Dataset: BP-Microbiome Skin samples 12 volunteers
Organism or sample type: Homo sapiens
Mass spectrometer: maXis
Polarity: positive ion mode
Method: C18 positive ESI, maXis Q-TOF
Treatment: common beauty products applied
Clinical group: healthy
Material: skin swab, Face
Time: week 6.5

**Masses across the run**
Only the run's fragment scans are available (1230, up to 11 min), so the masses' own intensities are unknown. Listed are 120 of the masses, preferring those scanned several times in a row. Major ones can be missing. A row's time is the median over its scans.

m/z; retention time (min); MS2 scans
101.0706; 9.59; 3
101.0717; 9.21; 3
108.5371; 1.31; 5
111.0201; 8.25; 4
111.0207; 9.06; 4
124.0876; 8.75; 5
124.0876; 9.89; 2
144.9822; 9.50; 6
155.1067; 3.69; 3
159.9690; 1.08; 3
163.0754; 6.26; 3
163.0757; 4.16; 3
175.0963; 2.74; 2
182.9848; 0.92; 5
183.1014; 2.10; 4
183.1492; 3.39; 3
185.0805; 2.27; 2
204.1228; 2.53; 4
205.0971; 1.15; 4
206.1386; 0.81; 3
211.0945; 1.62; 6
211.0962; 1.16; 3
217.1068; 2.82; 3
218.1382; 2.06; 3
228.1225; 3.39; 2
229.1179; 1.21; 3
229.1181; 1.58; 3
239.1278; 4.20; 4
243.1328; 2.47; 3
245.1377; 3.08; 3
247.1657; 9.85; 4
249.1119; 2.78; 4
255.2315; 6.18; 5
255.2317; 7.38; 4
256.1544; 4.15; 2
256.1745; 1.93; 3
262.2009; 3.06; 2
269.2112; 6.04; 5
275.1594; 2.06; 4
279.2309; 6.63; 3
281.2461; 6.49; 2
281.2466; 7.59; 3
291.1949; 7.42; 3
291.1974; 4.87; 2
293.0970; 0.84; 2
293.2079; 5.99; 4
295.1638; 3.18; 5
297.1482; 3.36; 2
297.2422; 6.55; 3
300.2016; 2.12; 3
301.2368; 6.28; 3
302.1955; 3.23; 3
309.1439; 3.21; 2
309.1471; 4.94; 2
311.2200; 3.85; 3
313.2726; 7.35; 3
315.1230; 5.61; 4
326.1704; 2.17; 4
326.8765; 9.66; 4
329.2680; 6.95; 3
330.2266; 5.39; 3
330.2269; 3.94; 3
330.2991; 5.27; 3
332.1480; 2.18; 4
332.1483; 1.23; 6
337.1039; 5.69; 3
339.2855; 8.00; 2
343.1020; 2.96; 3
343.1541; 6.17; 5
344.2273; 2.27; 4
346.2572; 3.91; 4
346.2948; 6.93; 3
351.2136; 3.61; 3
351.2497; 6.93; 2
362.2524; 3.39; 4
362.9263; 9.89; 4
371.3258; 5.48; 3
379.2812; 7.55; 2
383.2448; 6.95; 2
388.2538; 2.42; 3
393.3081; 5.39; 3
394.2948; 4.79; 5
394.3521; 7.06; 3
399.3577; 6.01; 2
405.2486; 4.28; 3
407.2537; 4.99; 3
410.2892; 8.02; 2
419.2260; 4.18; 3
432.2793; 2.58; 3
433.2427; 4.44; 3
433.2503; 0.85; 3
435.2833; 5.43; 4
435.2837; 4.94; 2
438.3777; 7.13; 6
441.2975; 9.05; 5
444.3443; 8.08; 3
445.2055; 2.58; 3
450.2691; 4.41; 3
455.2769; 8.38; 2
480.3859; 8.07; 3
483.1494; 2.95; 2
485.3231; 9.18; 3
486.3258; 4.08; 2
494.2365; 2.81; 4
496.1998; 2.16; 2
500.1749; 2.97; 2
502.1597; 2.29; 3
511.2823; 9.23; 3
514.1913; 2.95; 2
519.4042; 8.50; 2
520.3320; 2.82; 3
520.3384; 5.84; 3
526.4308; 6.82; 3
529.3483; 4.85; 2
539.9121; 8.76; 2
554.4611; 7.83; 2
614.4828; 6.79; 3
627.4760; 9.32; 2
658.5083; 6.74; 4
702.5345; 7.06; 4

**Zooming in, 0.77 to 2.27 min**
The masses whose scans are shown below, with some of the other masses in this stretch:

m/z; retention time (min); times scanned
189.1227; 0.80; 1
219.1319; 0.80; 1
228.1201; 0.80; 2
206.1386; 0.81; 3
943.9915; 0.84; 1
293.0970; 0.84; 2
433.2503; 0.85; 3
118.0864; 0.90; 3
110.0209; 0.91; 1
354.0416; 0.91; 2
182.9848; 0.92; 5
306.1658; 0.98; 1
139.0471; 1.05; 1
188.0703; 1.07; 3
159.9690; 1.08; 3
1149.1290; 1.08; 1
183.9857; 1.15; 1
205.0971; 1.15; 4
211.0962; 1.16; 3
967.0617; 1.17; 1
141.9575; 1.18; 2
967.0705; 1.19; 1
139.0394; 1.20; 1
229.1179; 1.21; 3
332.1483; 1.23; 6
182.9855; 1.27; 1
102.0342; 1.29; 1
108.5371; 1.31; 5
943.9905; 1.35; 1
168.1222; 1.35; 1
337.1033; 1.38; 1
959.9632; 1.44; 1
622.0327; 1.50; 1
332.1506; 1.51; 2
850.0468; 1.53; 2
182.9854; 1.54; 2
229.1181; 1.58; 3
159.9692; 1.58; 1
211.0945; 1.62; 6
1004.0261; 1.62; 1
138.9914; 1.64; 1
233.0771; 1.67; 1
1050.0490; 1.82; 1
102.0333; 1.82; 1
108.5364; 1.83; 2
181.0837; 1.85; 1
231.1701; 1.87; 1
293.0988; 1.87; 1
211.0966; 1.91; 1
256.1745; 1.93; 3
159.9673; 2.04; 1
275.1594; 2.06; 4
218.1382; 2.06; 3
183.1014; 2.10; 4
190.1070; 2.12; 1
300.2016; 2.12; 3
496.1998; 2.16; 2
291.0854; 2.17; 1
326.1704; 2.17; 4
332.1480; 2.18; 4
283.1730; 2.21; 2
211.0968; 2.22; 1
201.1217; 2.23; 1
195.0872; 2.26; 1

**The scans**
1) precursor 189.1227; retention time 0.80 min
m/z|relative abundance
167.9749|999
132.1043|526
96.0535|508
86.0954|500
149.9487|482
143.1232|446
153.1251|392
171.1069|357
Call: Likely formula C8H16N2O3 ([M+H]+, ion C8H17N2O3+). Some main peaks are unassigned, so the spectrum may be mixed.

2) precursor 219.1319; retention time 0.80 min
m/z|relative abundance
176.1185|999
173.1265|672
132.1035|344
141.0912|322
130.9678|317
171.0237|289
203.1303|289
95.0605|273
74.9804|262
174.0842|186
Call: Ion formula C9H19N2O4+; adduct and structure open. A better scan would help confirm this. Some main peaks are unassigned, so the spectrum may be mixed.

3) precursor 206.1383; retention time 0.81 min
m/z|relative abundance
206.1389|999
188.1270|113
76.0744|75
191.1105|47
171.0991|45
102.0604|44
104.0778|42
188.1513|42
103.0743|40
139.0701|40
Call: Likely formula C9H19NO4 ([M+H]+, ion C9H20NO4+).

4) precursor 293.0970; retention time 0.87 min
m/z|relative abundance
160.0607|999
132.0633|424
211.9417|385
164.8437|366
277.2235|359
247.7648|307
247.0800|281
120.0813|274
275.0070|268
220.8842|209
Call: [M+H]+ of C10H16N2O8: EDTA, O=C(O)CN(CCN(CC(=O)O)CC(=O)O)CC(=O)O.

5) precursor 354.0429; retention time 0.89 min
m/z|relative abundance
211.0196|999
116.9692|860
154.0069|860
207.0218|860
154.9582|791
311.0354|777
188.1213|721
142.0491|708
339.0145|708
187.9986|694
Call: Mass differences fit HNCO to 311.0354. Tentative formulas, best first: C10H16N3O7S2+ 0.19.

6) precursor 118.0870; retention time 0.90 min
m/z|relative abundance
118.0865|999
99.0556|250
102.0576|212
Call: Best ion formula, uncertain: C5H12NO2+. A better scan would help confirm this.

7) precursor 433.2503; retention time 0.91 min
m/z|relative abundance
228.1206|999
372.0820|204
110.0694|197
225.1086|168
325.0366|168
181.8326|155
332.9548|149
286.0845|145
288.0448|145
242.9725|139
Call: Appears at about the same time as scan 3, and the two masses fit one molecule, C9H19NO4, as [M+H]+ there and [2M+Na]+ here. Tentatively Dexpanthenol, CC(C)(CO)C(O)C(=O)NCCCO (C9H19NO4, [2M+Na]+). This ion alone may not settle the call. Confidence 0.50.
Fragment ions:
228.1206 C9H19NNaO4+

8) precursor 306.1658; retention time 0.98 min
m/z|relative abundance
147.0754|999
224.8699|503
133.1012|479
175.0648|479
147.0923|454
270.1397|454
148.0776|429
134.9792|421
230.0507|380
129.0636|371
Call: Ion formula C12H24N3O6+; adduct and structure open. A better scan would help confirm this. Some main peaks are unassigned, so the spectrum may be mixed.

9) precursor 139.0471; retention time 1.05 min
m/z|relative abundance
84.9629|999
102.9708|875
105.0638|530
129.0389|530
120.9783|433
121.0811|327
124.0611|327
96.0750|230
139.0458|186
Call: Likely inorganic or metal-containing ion. A better scan would help confirm this. Confidence 0.62.

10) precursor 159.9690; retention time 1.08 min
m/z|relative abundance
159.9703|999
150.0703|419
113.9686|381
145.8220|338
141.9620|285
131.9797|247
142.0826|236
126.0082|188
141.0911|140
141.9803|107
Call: Best ion formula, uncertain: C4H2NO4S+. A better scan would help confirm this.

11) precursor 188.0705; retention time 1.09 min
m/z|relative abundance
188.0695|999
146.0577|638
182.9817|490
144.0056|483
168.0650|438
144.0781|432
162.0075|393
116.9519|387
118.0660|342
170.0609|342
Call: Best ion formula, uncertain: C11H10NO2+. Some main peaks are unassigned, so the spectrum may be mixed.

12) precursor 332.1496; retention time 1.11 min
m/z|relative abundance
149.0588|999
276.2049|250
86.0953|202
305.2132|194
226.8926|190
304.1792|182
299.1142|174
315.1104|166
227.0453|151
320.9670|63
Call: Best ion formula, uncertain: C18H22NO5+. Confidence 0.68.
Fragment ions:
149.0588 C9H9O2+ loss of C9H13NO3
86.0953 C5H12N+

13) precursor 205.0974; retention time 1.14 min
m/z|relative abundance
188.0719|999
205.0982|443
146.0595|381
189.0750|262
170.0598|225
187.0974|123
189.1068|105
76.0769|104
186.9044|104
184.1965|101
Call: Likely formula C11H12N2O2 ([M+H]+, ion C11H13N2O2+). Confidence 0.90.
Chance of each structure for C11H12N2O2 [M+H]+:
Tryptophan, NC(Cc1c[nH]c2ccccc12)C(=O)O (24%)
2-(1H-indol-3-ylmethylamino)acetic acid, O=C(O)CNCc1c[nH]c2ccccc12 (3%)
other (73%)
Fragment ions:
205.0982 C11H13N2O2+ precursor
188.0719 C11H10NO2+ loss of NH3
170.0598 C11H8NO+ loss of H2O + NH3
146.0595 C9H8NO+ loss of C2H5NO

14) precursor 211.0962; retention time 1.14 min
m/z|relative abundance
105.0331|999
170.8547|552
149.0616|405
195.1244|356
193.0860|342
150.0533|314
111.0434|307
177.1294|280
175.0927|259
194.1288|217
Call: Best ion formula, uncertain: C11H15O4+.

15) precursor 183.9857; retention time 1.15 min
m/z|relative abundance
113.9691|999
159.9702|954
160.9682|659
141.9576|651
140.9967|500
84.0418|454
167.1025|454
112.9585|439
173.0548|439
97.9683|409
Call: Likely inorganic or metal-containing ion. A better scan would help confirm this. Confidence 0.74.

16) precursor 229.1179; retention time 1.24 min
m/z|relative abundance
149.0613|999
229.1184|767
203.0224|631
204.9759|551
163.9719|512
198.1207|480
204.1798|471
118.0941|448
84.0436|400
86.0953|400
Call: Ion formula C10H17N2O4+; adduct and structure open. A better scan would help confirm this. Some main peaks are unassigned, so the spectrum may be mixed.

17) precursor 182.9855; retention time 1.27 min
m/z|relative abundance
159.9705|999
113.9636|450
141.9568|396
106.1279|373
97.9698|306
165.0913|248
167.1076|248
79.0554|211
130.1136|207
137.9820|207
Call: Likely inorganic or metal-containing ion. A better scan would help confirm this. Confidence 0.78.

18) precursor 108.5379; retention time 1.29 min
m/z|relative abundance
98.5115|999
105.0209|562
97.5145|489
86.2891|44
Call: Likely inorganic or metal-containing ion. A better scan would help confirm this. Confidence 0.72.

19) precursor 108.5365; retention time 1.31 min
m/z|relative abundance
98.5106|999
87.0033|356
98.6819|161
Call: Likely inorganic or metal-containing ion. A better scan would help confirm this. Confidence 0.78.

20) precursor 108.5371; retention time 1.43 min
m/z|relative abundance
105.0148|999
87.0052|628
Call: Likely inorganic or metal-containing ion. A better scan would help confirm this. Confidence 0.78.

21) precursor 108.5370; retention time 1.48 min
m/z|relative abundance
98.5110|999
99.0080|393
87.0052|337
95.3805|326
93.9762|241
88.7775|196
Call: Likely inorganic or metal-containing ion. A better scan would help confirm this. Confidence 0.75.

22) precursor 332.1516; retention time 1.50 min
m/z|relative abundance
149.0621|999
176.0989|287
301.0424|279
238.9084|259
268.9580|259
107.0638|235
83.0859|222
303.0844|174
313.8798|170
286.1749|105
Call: Best ion formula, uncertain: C18H22NO5+. A better scan would help confirm this. Some main peaks are unassigned, so the spectrum may be mixed.

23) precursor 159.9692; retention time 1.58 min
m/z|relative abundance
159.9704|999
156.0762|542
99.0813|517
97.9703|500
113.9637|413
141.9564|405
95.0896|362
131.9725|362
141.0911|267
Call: Best ion formula, uncertain: C4H2NO4S+. A better scan would help confirm this.

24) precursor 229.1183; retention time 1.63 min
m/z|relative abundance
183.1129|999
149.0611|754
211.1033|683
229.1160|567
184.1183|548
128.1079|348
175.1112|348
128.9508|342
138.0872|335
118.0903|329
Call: Best ion formula, uncertain: C10H17N2O4+.

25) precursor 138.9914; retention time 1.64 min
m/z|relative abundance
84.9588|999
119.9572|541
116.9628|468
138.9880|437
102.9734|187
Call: Reads as calcium adduct ion (CaCH7O5+). A better scan would help confirm this. Confidence 0.84.

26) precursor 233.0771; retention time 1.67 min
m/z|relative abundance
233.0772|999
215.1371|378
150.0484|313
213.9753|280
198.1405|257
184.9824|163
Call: Best ion formula, uncertain: C11H14NaO4+. This ion alone may not settle the call. Some main peaks are unassigned, so the spectrum may be mixed.

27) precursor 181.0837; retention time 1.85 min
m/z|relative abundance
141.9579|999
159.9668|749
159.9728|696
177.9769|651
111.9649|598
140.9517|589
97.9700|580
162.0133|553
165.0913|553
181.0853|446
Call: Likely inorganic or metal-containing ion. A better scan would help confirm this. Confidence 0.78.

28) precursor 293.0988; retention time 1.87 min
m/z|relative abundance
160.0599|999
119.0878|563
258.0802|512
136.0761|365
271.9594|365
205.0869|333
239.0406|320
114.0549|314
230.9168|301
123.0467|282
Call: Tentatively EDTA, O=C(O)CN(CCN(CC(=O)O)CC(=O)O)CC(=O)O (C10H16N2O8, [M+H]+).

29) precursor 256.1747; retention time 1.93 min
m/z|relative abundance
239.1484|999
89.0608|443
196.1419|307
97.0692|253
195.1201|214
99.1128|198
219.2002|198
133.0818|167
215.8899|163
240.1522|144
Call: Ion formula C10H26NO6+; adduct and structure open. A better scan would help confirm this. Some main peaks are unassigned, so the spectrum may be mixed.

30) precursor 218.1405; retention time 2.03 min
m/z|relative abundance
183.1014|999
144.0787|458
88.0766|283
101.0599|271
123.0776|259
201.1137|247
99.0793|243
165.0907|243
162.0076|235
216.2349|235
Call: Best ion formula, uncertain: C10H20NO4+. A better scan would help confirm this. Confidence 0.87.
Fragment ions:
201.1137 C10H17O4+ loss of NH3
183.1014 C10H15O3+ loss of H2O + NH3
165.0907 C10H13O2+ loss of 2 H2O + NH3
101.0599 C5H9O2+ loss of C5H11NO2
99.0793 C6H11O+ loss of C4H9NO3

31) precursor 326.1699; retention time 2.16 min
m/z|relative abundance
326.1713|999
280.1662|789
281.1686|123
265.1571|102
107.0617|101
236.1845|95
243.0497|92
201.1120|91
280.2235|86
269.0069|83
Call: Likely formula C15H23N3O5 ([M+H]+, ion C15H24N3O5+). Confidence 0.76. Class: Carboxylic acids and derivatives. A better scan would help confirm this.
Chance of each structure for C15H23N3O5 [M+H]+:
O=C(O)CCCCCCCC(=O)NC(Cc1cnc[nH]1)C(=O)O (in silico) (14%)
other (86%)
Fragment ions:
326.1713 C15H24N3O5+ precursor
280.1662 C14H22N3O3+ loss of CH2O2
201.1120 C10H17O4+ loss of C5H7N3O
107.0617 C6H7N2+

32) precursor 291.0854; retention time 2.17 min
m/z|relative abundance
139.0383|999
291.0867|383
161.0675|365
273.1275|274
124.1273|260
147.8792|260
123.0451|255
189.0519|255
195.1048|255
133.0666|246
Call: Best ion formula, uncertain: C15H15O6+. Some main peaks are unassigned, so the spectrum may be mixed.

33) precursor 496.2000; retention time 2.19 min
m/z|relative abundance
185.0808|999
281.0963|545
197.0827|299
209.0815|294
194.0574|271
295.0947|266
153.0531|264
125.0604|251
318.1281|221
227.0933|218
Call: Best ion formula, uncertain: C20H34NO13+.

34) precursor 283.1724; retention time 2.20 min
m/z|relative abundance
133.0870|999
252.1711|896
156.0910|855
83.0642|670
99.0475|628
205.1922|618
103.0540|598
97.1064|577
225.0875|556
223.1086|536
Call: Ion formula C12H27O7+; adduct and structure open. A better scan would help confirm this. Some main peaks are unassigned, so the spectrum may be mixed.

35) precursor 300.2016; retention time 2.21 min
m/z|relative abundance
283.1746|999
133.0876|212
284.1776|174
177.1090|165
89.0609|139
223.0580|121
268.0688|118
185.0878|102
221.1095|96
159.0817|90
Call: Best ion formula, uncertain: C12H30NO7+. This ion alone may not settle the call. Confidence 0.80.
Fragment ions:
283.1746 C12H27O7+ loss of NH3
159.0817 C11H11O+
89.0609 C4H9O2+

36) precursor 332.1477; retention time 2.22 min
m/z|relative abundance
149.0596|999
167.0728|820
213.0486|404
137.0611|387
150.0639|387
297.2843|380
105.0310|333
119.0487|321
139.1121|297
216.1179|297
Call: Best ion formula, uncertain: C18H22NO5+. A better scan would help confirm this. Some main peaks are unassigned, so the spectrum may be mixed.

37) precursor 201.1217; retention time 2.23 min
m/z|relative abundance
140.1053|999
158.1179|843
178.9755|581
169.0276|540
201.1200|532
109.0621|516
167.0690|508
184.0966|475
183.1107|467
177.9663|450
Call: Mass differences fit H2O to 183.1107.

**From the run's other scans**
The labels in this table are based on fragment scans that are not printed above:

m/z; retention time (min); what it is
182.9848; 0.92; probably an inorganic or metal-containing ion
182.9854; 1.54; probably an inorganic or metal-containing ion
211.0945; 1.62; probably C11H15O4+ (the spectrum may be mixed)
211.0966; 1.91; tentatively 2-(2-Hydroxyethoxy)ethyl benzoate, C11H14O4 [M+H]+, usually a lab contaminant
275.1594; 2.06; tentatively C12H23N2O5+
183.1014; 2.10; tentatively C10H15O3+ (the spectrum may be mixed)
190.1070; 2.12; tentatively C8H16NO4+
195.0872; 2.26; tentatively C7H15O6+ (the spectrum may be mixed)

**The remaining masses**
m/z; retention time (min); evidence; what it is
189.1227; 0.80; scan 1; probably C8H16N2O3 [M+H]+ (the spectrum may be mixed)
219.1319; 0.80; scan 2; probably C9H19N2O4+ (the spectrum may be mixed)
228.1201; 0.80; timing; probably [M+Na]+ of the molecule that gives 433.2503 (tentatively Dexpanthenol)
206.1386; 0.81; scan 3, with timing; probably [M+H]+ of the molecule that gives 433.2503 (tentatively Dexpanthenol)
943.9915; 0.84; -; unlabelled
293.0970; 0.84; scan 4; likely EDTA, C10H16N2O8 [M+H]+, usually a lab contaminant
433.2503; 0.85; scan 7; tentatively Dexpanthenol, C9H19NO4 [2M+Na]+
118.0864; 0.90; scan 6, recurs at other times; tentatively C5H12NO2+ (perhaps background, or a peak's tail)
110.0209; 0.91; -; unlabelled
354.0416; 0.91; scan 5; unlabelled
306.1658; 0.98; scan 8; probably C12H24N3O6+ (the spectrum may be mixed)
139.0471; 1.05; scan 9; probably an inorganic or metal-containing ion
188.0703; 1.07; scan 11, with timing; probably [M+H-NH3]+ of the molecule that gives 205.0971 (C11H12N2O2)
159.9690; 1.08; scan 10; tentatively C4H2NO4S+
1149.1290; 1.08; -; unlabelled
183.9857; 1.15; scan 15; probably an inorganic or metal-containing ion
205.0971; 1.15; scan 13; probably C11H12N2O2 [M+H]+
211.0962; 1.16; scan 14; tentatively C11H15O4+
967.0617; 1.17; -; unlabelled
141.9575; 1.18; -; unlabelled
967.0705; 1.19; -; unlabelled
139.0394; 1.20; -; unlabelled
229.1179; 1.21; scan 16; probably C10H17N2O4+ (the spectrum may be mixed)
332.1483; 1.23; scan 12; tentatively C18H22NO5+
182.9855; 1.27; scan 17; probably an inorganic or metal-containing ion
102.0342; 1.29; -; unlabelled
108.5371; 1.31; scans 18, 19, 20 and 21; probably an inorganic or metal-containing ion
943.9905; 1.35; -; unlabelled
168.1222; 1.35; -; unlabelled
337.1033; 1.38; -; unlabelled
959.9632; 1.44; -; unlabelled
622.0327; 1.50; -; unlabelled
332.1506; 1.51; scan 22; tentatively C18H22NO5+ (the spectrum may be mixed)
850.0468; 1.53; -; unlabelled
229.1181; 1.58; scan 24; tentatively C10H17N2O4+
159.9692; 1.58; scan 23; tentatively C4H2NO4S+
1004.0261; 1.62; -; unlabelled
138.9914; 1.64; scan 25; probably a calcium adduct ion
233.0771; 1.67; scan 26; tentatively C11H14NaO4+ (the spectrum may be mixed)
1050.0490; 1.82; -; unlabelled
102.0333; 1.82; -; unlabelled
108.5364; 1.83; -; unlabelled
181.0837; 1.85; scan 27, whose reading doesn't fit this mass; unlabelled
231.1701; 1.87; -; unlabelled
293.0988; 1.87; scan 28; tentatively EDTA, C10H16N2O8 [M+H]+, usually a lab contaminant
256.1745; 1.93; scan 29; probably C10H26NO6+ (the spectrum may be mixed), in a PEG-type series, so probably a contaminant
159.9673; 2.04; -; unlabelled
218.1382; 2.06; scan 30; tentatively C10H20NO4+
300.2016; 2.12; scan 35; tentatively C12H30NO7+, in a PEG-type series, so probably a contaminant
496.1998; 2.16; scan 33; tentatively C20H34NO13+
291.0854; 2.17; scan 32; tentatively C15H15O6+ (the spectrum may be mixed)
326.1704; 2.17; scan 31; probably C15H23N3O5 [M+H]+
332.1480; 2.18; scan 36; tentatively C18H22NO5+ (the spectrum may be mixed)
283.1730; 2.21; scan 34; probably C12H27O7+ (the spectrum may be mixed)
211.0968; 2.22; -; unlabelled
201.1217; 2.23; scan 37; unlabelled

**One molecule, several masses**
- At 0.85 min, 3 masses probably come from one molecule, tentatively Dexpanthenol (C9H19NO4): 433.2503 [2M+Na]+, 206.1386 [M+H]+ and 228.1201 [M+Na]+.
- At 1.15 min, 2 masses probably come from one molecule, C11H12N2O2: 205.0971 [M+H]+ and 188.0703 [M+H-NH3]+.